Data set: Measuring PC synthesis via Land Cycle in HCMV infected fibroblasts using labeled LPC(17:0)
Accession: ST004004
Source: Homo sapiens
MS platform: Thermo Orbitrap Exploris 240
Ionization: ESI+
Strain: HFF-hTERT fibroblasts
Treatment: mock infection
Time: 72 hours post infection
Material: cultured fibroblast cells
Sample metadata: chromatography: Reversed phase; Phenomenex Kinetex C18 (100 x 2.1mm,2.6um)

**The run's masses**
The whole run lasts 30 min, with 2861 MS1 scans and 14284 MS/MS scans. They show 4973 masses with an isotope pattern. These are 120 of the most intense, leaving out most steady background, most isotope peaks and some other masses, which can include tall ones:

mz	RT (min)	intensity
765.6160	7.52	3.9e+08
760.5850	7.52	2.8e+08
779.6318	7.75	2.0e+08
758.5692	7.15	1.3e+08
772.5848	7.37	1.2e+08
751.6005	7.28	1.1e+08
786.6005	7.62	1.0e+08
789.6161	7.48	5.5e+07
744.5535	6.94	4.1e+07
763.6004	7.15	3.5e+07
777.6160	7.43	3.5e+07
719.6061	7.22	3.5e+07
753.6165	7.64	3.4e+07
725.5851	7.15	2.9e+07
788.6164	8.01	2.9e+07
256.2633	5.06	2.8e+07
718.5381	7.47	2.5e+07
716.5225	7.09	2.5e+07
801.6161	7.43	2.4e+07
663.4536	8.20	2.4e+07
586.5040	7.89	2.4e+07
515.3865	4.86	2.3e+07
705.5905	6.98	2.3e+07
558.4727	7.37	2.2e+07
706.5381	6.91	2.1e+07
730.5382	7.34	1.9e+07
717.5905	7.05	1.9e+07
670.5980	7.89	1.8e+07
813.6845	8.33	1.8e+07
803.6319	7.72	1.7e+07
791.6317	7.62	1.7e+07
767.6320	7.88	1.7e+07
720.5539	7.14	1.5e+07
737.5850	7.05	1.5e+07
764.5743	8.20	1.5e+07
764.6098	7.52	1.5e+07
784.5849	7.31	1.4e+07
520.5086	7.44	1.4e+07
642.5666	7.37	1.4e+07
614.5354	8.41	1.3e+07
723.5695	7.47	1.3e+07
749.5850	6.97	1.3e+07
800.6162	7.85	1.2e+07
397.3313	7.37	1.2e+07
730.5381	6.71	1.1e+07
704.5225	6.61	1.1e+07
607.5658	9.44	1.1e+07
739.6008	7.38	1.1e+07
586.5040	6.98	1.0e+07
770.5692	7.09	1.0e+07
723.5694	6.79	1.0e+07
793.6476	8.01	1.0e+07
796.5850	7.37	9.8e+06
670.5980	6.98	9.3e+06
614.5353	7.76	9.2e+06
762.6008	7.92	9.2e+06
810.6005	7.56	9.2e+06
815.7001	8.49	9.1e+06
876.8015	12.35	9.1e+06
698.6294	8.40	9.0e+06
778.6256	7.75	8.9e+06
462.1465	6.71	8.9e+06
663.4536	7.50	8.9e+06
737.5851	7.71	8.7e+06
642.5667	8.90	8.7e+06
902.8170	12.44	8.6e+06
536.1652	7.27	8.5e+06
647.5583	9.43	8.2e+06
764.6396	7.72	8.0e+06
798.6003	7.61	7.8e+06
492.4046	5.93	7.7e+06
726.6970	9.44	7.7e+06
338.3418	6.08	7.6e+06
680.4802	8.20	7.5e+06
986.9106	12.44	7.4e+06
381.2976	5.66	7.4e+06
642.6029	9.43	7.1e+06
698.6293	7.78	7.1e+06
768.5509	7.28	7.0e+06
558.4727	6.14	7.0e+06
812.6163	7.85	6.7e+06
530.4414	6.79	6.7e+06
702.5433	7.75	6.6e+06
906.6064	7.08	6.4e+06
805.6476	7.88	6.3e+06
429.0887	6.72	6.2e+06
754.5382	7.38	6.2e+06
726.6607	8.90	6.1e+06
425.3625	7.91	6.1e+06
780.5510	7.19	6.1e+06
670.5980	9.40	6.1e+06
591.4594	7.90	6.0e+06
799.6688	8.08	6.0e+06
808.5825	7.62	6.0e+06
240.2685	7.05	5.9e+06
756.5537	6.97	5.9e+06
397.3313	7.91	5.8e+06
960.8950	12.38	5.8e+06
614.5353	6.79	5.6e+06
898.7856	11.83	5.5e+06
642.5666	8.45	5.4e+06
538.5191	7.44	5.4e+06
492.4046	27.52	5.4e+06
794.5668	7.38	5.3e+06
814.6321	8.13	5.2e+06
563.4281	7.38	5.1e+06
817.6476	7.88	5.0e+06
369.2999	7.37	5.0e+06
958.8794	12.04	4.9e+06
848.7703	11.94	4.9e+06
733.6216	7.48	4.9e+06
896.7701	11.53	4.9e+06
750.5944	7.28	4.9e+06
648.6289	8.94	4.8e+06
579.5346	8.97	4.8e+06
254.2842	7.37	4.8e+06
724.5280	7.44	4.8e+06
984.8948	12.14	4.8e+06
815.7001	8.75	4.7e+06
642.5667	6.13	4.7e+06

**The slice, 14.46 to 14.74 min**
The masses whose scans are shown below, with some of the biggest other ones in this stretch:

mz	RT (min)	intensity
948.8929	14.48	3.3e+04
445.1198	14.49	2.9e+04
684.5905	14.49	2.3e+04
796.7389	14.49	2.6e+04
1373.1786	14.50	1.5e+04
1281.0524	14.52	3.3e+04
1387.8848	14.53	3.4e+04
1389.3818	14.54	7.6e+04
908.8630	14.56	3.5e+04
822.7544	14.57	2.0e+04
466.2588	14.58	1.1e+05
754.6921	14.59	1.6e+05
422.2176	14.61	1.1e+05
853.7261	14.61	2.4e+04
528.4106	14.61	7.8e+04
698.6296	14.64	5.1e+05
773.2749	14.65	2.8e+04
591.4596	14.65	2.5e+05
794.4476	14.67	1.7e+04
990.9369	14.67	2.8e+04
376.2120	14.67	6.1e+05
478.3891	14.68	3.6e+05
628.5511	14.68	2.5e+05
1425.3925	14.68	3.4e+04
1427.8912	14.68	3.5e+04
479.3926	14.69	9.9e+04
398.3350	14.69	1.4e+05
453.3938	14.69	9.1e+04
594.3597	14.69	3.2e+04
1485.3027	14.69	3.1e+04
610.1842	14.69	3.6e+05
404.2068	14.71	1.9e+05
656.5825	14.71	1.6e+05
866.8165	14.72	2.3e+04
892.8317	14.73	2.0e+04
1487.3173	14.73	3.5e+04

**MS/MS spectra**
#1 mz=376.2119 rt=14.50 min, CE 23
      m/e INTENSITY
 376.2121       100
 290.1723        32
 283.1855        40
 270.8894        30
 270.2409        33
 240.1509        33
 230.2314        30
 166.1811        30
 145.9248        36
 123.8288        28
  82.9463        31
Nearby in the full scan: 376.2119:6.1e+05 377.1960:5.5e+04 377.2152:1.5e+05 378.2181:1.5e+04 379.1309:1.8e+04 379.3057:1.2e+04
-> Tentative composition C21H30NO5+. This scan alone may not settle the call. Much of the strong signal is not assigned to this ion.

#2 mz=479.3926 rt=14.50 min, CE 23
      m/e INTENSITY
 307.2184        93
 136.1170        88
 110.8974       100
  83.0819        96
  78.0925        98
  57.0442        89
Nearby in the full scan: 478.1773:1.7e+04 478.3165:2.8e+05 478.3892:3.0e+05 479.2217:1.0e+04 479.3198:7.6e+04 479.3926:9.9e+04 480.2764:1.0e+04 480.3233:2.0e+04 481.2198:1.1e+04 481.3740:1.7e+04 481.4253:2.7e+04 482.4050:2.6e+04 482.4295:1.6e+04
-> Tentative composition C29H52NO4+. What was isolated is the M+1 isotope of that ion.

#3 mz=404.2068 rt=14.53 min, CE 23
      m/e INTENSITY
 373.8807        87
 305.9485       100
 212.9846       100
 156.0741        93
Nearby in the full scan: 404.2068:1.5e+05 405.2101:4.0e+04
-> Tentative composition C22H30NO6+. This scan alone may not settle the call. Much of the strong signal is not assigned to this ion.

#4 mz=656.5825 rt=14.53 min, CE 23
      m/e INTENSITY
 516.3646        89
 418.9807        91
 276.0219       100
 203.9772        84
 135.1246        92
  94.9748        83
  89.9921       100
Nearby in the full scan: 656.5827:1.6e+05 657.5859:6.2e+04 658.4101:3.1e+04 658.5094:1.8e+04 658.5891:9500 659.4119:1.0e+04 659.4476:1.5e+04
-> Tentative composition C39H78NO6+. This scan alone may not settle the call. Much of the strong signal is not assigned to this ion.

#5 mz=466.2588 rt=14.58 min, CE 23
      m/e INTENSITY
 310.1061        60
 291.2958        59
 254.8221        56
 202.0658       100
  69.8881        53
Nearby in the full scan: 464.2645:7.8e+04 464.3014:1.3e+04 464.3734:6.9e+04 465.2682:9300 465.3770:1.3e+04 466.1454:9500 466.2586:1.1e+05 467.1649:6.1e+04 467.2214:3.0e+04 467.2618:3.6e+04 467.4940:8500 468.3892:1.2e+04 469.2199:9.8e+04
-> Tentative composition C28H36NO5+.

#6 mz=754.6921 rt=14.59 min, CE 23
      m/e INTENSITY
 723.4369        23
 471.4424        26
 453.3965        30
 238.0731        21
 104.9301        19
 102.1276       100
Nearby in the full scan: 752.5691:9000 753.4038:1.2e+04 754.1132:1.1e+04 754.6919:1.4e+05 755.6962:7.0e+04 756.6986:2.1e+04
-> Tentative composition C46H92NO6+.

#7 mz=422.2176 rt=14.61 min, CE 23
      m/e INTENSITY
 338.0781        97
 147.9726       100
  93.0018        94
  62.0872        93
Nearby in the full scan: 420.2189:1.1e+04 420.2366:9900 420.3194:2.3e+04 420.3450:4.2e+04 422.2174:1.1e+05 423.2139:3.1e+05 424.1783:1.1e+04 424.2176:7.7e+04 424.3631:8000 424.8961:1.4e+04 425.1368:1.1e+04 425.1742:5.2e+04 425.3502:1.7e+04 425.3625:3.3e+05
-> Tentative composition C22H32NO7+. This scan alone may not settle the call. Much of the strong signal is not assigned to this ion.

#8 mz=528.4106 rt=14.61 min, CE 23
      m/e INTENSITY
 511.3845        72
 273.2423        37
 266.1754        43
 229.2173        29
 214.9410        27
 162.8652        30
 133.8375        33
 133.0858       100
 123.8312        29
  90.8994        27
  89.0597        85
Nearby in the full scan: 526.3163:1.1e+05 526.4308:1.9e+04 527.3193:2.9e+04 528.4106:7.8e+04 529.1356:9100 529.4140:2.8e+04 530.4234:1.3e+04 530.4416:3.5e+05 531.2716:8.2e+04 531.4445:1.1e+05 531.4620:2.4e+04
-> Ion formula C26H58NO9+; adduct and structure open. (p = 0.98).
Peak formulas, by exact mass: 511.3845 = C26H55O9+ (loss of NH3) | 273.2423 = C16H33O3+ | 266.1754 = C15H24NO3+ | 133.0858 = C6H13O3+ | 89.0597 = C4H9O2+

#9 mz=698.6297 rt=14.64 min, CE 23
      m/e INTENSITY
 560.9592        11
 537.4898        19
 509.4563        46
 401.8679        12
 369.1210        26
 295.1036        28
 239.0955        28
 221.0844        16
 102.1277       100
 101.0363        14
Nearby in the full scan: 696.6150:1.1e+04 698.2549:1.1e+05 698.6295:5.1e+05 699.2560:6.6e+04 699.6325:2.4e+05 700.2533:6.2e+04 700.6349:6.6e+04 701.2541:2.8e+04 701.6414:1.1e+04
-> Ion formula C42H84NO6+; adduct and structure open.

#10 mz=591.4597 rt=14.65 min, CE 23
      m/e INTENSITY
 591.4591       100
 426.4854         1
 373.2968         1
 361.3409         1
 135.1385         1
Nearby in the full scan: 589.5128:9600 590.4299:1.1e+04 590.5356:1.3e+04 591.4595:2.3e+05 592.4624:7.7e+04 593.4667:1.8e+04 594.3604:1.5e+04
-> Tentative composition C34H64NaO6+. This scan alone may not settle the call.

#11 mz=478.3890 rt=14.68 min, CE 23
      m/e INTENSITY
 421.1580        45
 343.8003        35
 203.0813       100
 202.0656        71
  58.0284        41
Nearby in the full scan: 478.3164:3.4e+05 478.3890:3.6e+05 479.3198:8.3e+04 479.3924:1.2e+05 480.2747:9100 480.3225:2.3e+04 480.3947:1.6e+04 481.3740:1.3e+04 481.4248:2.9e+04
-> Tentative composition C29H52NO4+. Much of the strong signal is not assigned to this ion.

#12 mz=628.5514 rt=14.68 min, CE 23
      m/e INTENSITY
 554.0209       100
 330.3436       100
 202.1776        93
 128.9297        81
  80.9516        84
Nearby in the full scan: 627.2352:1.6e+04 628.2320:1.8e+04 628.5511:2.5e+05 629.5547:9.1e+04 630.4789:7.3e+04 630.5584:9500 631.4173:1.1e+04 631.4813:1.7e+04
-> Tentative composition C37H74NO6+. This scan alone may not settle the call. Much of the strong signal is not assigned to this ion.

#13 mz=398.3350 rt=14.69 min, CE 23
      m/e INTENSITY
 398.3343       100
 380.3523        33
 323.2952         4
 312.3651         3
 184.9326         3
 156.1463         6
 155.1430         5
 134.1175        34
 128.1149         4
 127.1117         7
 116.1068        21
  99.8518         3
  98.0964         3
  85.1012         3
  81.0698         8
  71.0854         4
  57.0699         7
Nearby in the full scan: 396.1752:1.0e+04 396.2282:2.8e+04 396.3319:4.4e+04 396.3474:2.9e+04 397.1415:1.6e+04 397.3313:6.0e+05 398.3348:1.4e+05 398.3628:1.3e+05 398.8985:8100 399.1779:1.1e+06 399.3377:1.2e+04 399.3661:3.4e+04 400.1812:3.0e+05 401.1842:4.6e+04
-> Ion formula C24H45O4+; adduct and structure open. What was isolated is the M+1 isotope of that ion.

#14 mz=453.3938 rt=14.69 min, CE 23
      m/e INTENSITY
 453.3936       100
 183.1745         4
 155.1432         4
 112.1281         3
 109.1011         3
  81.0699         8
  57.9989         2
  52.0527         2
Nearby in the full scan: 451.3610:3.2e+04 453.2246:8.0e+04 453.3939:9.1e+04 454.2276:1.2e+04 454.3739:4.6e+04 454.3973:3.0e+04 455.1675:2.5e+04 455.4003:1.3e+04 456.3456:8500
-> Tentative composition C28H53O4+. (p = 0.68).
Peak formulas, by exact mass: 453.3936 = C28H53O4+ precursor | 183.1745 = C12H23O+ | 155.1432 = C10H19O+ | 109.1011 = C8H13+ | 81.0699 = C6H9+
Chance of each structure for C28H52O4 [M+H]+: [4-(decanoyloxymethyl)cyclohexyl]methyl decanoate, CCCCCCCCCC(=O)OCC1CCC(COC(=O)CCCCCCCCC)CC1, p=0.11 | [3-(decanoyloxymethyl)cyclohexyl]methyl decanoate, CCCCCCCCCC(=O)OCC1CCCC(COC(=O)CCCCCCCCC)C1, p=0.04 | didecyl cyclohexane-1,2-dicarboxylate, CCCCCCCCCCOC(=O)C1CCCCC1C(=O)OCCCCCCCCCC, p=0.03 | not listed, p=0.82

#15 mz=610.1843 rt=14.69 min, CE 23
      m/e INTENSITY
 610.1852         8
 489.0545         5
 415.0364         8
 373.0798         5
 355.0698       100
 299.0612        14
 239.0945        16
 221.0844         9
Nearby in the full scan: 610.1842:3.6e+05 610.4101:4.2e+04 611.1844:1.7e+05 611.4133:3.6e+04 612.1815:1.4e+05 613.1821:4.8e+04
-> Likely siloxane background ion. (p = 0.95)

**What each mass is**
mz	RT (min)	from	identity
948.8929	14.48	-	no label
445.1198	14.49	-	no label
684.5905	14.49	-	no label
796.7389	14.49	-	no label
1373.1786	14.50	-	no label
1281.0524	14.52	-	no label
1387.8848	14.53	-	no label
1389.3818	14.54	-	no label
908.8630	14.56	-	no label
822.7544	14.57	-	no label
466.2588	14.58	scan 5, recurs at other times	tentatively C28H36NO5+ (perhaps background, or a peak's tail)
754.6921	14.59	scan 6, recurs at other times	tentatively C46H92NO6+ (perhaps background, or a peak's tail)
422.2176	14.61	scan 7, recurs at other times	tentatively C22H32NO7+ (the spectrum may be mixed) (perhaps background, or a peak's tail)
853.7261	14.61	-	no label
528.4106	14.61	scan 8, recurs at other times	C26H58NO9+ (perhaps background, or a peak's tail)
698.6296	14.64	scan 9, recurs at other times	probably C42H84NO6+ (perhaps background, or a peak's tail)
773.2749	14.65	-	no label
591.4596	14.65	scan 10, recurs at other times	tentatively C34H64NaO6+ (perhaps background, or a peak's tail)
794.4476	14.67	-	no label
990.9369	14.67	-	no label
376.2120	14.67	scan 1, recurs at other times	tentatively C21H30NO5+ (the spectrum may be mixed) (perhaps background, or a peak's tail)
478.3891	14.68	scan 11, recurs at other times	tentatively C29H52NO4+ (the spectrum may be mixed) (perhaps background, or a peak's tail)
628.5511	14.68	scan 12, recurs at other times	tentatively C37H74NO6+ (the spectrum may be mixed) (perhaps background, or a peak's tail)
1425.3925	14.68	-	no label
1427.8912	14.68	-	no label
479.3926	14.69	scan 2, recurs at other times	perhaps an isotope peak of C29H52NO4+ (perhaps background, or a peak's tail)
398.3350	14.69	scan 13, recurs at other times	perhaps an isotope peak of C24H45O4+ (perhaps background, or a peak's tail)
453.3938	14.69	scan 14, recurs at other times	tentatively C28H53O4+ (perhaps background, or a peak's tail)
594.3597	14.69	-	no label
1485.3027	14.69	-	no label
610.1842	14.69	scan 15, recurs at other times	probably a siloxane background ion (perhaps background, or a peak's tail)
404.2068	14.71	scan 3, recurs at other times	tentatively C22H30NO6+ (the spectrum may be mixed) (perhaps background, or a peak's tail)
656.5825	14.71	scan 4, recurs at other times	tentatively C39H78NO6+ (the spectrum may be mixed) (perhaps background, or a peak's tail)
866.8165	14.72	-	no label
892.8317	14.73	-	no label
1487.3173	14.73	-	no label